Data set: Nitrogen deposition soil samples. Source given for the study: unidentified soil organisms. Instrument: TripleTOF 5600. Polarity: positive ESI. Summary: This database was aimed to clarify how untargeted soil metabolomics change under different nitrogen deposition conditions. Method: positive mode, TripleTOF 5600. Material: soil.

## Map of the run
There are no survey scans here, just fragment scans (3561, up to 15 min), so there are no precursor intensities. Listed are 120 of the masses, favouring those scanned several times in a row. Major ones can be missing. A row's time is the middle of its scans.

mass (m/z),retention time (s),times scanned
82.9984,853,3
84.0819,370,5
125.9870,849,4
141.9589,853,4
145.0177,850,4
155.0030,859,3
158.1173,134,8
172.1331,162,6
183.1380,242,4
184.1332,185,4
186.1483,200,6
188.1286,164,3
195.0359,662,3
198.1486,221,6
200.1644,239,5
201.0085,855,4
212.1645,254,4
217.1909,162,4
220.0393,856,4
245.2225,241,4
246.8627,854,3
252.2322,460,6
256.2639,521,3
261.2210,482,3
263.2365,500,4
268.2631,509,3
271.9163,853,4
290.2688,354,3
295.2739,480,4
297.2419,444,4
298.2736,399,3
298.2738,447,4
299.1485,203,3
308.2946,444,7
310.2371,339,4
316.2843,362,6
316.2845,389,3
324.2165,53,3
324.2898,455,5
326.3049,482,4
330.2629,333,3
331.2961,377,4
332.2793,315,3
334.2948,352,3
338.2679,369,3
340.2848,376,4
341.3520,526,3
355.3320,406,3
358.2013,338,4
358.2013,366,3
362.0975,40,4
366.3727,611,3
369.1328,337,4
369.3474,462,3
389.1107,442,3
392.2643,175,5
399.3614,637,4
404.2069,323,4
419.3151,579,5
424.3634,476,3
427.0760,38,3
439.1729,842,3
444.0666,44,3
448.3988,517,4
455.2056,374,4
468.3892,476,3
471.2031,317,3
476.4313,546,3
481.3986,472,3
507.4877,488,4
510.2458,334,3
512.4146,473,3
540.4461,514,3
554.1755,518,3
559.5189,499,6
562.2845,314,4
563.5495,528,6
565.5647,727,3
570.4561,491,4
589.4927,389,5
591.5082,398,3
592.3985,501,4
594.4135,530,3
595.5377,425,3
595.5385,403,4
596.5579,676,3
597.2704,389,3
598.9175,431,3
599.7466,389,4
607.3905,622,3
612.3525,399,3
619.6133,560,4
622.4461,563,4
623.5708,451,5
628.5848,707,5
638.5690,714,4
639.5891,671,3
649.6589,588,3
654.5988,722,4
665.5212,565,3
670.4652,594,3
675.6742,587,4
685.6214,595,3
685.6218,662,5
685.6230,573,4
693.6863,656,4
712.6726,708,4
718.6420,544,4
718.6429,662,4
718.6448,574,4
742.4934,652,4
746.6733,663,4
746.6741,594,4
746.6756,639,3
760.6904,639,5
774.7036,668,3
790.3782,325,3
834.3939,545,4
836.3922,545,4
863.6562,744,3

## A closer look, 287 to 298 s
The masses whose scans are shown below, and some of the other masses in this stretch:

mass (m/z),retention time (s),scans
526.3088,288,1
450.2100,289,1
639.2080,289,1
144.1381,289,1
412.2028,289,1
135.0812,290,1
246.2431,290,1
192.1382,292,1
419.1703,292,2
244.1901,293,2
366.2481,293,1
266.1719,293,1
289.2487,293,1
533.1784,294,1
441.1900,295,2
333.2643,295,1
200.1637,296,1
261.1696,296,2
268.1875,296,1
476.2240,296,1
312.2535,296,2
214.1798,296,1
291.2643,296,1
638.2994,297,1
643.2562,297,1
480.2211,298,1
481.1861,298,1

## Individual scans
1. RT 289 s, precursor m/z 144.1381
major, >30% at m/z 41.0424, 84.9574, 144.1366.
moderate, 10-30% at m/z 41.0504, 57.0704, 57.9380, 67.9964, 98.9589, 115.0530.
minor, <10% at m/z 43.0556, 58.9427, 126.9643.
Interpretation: Composition C8H18NO+; not identified further. Much of the strong signal is not assigned to this ion.

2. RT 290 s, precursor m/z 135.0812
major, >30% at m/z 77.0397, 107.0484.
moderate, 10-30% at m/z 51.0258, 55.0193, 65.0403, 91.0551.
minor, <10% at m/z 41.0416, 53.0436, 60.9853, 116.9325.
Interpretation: Composition C9H11O+; not identified further.
Peak formulas, by exact mass: 55.0193: C3H3O+ loss of C6H8 | 77.0397: C6H5+ loss of C3H6O | 91.0551: C7H7+ loss of C2H4O | 107.0484: C7H7O+ loss of C2H4

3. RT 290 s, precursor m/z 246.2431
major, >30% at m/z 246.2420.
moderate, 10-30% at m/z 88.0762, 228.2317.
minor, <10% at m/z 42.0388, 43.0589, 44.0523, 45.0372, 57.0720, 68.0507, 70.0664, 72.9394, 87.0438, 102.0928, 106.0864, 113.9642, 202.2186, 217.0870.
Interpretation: Composition C14H32NO2+; not identified further.
Peak formulas, by exact mass: 87.0438: C4H7O2+ | 202.2186: C12H28NO+ loss of C2H4O | 228.2317: C14H30NO+ loss of H2O | 246.2420: precursor

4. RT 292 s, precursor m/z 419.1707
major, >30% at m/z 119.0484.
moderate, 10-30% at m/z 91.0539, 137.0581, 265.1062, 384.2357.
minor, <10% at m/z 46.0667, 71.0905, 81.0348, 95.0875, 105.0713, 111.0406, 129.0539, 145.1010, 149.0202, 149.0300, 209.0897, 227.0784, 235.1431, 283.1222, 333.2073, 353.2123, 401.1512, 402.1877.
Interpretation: Tentative composition C22H27O8+.
Peak formulas, by exact mass: 91.0539: C7H7+ | 105.0713: C8H9+ | 119.0484: C8H7O+ | 137.0581: C8H9O2+ | 265.1062: C14H17O5+

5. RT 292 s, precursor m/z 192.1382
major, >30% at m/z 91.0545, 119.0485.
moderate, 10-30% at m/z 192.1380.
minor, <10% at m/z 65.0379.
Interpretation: Composition C12H18NO+; not identified further. Class: Benzene and substituted derivatives.
Peak formulas, by exact mass: 65.0379: C5H5+ | 91.0545: C7H7+ | 119.0485: C8H7O+ loss of C4H11N | 192.1380: precursor

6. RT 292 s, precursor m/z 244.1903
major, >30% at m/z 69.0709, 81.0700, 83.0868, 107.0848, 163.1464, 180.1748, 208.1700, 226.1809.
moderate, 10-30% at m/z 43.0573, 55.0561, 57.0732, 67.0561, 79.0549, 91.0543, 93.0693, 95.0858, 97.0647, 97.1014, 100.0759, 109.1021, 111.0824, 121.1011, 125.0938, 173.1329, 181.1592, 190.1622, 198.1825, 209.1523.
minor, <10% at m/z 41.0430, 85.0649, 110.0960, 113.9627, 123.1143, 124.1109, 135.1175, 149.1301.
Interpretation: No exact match. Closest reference: Brassylic acid, O=C(O)CCCCCCCCCCCC(=O)O ([M+H]+ 245.1747), shifted by -0.9840 (+HN -O). Formula C13H25NO3, [M+H]+. Likely change: O replaced by NH (such as acid to amide). The link is tentative.
Peak formulas, by exact mass: 69.0709: C5H9+ | 79.0549: C6H7+ | 81.0700: C6H9+ | 83.0868: C6H11+ | 85.0649: C5H9O+ | 91.0543: C7H7+ | 93.0693: C7H9+ | 95.0858: C7H11+ | 97.0647: C6H9O+ | 97.1014: C7H13+ | 100.0759: C5H10NO+ | 107.0848: C8H11+ | 109.1021: C8H13+ | 110.0960: C7H12N+ | 121.1011: C9H13+ | 124.1109: C8H14N+ | 135.1175: C10H15+ | 163.1464: C12H19+ | 173.1329: C13H17+ | 180.1748: C12H22N+ loss of CH2O2 + H2O | 181.1592: C12H21O+ loss of CH5NO2 | 208.1700: C13H22NO+ loss of 2 H2O | 209.1523: C13H21O2+ loss of H2O + NH3 | 226.1809: C13H24NO2+ loss of H2O

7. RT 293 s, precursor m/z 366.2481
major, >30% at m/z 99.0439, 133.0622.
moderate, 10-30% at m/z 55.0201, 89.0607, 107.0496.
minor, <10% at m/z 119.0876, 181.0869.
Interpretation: Tentatively C=CC(=O)OCCOCCOCCOCCOCCOCCCC (C17H32O7, [M+NH4]+). Class: Carboxylic acids and derivatives.
Peak formulas, by exact mass: 89.0607: C4H9O2+ | 99.0439: C5H7O2+ | 107.0496: C7H7O+ | 181.0869: C10H13O3+
Possible structures for C17H32O7 [M+NH4]+ (probability): 0.61 C=CC(=O)OCCOCCOCCOCCOCCOCCCC | 0.39 not listed

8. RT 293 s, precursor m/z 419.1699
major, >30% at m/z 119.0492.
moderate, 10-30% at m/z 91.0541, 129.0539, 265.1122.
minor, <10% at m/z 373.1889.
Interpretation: Ion C22H27O8+, likely [M+H]+ of C22H26O8; structure open.
Peak formulas, by exact mass: 91.0541: C7H7+ | 119.0492: C8H7O+ | 129.0539: C6H9O3+

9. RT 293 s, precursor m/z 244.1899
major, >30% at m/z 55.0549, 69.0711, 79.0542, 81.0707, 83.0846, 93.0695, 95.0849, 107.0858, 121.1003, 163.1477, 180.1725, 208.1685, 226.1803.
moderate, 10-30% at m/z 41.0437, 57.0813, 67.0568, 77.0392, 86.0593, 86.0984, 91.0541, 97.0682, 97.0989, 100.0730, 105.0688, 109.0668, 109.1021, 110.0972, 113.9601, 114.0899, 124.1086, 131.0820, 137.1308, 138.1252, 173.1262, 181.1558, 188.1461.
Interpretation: Ion C13H26NO3+, likely [M+H]+ of C13H25NO3; structure open. Class: Fatty Acyls.
Peak formulas, by exact mass: 55.0549: C4H7+ | 69.0711: C5H9+ | 77.0392: C6H5+ | 79.0542: C6H7+ | 81.0707: C6H9+ | 83.0846: C6H11+ | 86.0593: C4H8NO+ | 91.0541: C7H7+ | 93.0695: C7H9+ | 95.0849: C7H11+ | 105.0688: C8H9+ | 107.0858: C8H11+ | 109.1021: C8H13+ | 110.0972: C7H12N+ | 114.0899: C6H12NO+ | 121.1003: C9H13+ | 137.1308: C10H17+ | 163.1477: C12H19+ | 208.1685: C13H22NO+ loss of 2 H2O | 226.1803: C13H24NO2+ loss of H2O
Possible structures for C13H25NO3 [M+H]+ (probability): 0.21 13-amino-13-oxotridecanoic acid, NC(=O)CCCCCCCCCCCC(=O)O (in silico) | 0.79 not listed

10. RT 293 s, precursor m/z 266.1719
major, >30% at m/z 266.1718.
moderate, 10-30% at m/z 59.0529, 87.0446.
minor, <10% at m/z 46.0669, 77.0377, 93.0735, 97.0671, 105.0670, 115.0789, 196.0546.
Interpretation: Appears at about the same time as scan 6, and the two masses fit one molecule, C13H25NO3, as [M+H]+ there and [M+Na]+ here. That would make the ion C13H25NNaO3+.

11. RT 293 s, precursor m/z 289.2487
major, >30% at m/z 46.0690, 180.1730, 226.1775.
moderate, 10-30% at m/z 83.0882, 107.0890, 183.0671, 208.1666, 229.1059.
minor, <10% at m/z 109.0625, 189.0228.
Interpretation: Composition C15H33N2O3+; not identified further. This scan alone may not settle the call. Much of the strong signal is not assigned to this ion.

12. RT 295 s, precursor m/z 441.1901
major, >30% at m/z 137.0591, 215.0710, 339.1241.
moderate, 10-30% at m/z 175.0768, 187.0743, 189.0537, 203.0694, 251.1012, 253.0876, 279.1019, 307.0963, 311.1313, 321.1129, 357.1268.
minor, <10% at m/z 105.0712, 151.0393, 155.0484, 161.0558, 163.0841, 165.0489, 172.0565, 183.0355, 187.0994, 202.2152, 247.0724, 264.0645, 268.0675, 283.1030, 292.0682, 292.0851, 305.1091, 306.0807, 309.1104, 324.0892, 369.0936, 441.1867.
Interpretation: Ion C25H29O7+, likely [M+H]+ of C25H28O7; structure open.
Peak formulas, by exact mass: 105.0712: C8H9+ | 137.0591: C8H9O2+ | 151.0393: C8H7O3+ | 155.0484: C11H7O+ | 175.0768: C11H11O2+ | 187.0743: C12H11O2+ | 189.0537: C11H9O3+ | 203.0694: C12H11O3+ | 215.0710: C13H11O3+ | 253.0876: C16H13O3+ | 279.1019: C18H15O3+ | 307.0963: C19H15O4+ | 309.1104: C19H17O4+ | 321.1129: C20H17O4+ | 339.1241: C20H19O5+ | 369.0936: C20H17O7+ loss of C5H12 | 441.1867: precursor
Possible structures for C25H28O7 [M+H]+ (probability): 0.44 COc1cc(C2Oc3c(OC)cc(C=CC=O)cc3C2COC(=O)CC(C)C)ccc1O | 0.03 CCOCOc1ccc(C=CC(=O)C=Cc2ccc(OCC3CO3)c(OC)c2)cc1OC | 0.53 not listed

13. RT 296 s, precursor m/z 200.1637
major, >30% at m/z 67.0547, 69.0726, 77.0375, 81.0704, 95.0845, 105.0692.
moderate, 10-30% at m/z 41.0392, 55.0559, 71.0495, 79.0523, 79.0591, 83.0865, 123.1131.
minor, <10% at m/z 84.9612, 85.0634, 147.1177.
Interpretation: Composition C11H22NO2+; not identified further.
Peak formulas, by exact mass: 41.0392: C3H5+ | 55.0559: C4H7+ | 67.0547: C5H7+ | 71.0495: C4H7O+ | 77.0375: C6H5+ | 81.0704: C6H9+ | 83.0865: C6H11+ | 85.0634: C5H9O+ | 95.0845: C7H11+ | 105.0692: C8H9+ | 147.1177: C11H15+ loss of 2 H2O + NH3

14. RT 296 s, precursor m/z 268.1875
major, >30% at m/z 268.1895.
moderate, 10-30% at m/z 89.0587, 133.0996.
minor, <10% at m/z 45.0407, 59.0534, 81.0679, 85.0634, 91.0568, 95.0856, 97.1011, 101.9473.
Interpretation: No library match. Formula: undetermined. Low-mass fragments fit 97.1011 C7H13+, 89.0587 C4H9O2+.

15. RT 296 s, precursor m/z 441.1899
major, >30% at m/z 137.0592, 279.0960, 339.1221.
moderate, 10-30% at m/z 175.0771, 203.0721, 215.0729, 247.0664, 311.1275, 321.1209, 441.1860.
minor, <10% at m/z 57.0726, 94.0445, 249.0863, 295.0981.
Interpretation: Ion C25H29O7+, likely [M+H]+ of C25H28O7; structure open. This scan alone may not settle the call.
Peak formulas, by exact mass: 137.0592: C8H9O2+ | 175.0771: C11H11O2+ | 203.0721: C12H11O3+ | 295.0981: C18H15O4+ | 311.1275: C19H19O4+ | 339.1221: C20H19O5+ | 441.1860: precursor
Possible structures for C25H28O7 [M+H]+ (probability): 0.27 COc1cc(C2Oc3c(OC)cc(C=CC=O)cc3C2COC(=O)CC(C)C)ccc1O | 0.73 not listed

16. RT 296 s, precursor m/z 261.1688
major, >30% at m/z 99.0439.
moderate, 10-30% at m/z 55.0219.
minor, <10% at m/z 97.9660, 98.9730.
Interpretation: Tentatively 2-[2-(2-butoxyethoxy)ethoxy]ethyl prop-2-enoate, C=CC(=O)OCCOCCOCCOCCCC (C13H24O5, [M+H]+).
Peak formulas, by exact mass: 99.0439: C5H7O2+
Possible structures for C13H24O5 [M+H]+ (probability): 0.65 2-[2-(2-butoxyethoxy)ethoxy]ethyl prop-2-enoate, C=CC(=O)OCCOCCOCCOCCCC | 0.35 not listed

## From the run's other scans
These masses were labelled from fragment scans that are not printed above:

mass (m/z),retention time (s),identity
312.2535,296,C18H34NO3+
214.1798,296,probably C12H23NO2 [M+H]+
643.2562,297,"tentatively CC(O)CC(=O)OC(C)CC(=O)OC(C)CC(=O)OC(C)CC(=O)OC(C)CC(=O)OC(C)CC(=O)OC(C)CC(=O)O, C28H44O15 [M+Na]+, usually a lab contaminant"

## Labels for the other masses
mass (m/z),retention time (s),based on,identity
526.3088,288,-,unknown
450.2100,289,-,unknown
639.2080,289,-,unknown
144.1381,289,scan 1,probably C8H18NO+ (the spectrum may be mixed)
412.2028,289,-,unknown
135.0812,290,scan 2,C9H11O+
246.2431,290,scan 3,C14H32NO2+
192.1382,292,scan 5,C12H18NO+
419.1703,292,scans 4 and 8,probably C22H26O8 [M+H]+
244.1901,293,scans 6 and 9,probably C13H25NO3 [M+H]+
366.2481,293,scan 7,"tentatively C=CC(=O)OCCOCCOCCOCCOCCOCCCC, C17H32O7 [M+NH4]+, usually a lab contaminant"
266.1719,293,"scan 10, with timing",probably [M+Na]+ of the molecule that gives 244.1901 (C13H25NO3)
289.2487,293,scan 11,probably C15H33N2O3+ (the spectrum may be mixed)
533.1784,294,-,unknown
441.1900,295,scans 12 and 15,probably C25H28O7 [M+H]+
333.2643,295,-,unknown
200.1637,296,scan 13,C11H22NO2+
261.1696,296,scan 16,"tentatively 2-[2-(2-butoxyethoxy)ethoxy]ethyl prop-2-enoate, C13H24O5 [M+H]+, usually a lab contaminant"
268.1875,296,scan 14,unknown
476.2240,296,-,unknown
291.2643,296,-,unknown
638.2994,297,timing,"probably [M+NH4]+ of the molecule that gives 643.2562 (C28H44O15), usually a lab contaminant"
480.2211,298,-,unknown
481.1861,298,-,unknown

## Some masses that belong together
- At 293 s, 2 masses probably come from one molecule, C13H25NO3: 244.1901 [M+H]+ and 266.1719 [M+Na]+.
- At 297 s, 2 masses probably come from one molecule, tentatively CC(O)CC(=O)OC(C)CC(=O)OC(C)CC(=O)OC(C)CC(=O)OC(C)CC(=O)OC(C)CC(=O)OC(C)CC(=O)O (C28H44O15), usually a lab contaminant: 643.2562 [M+Na]+ and 638.2994 [M+NH4]+.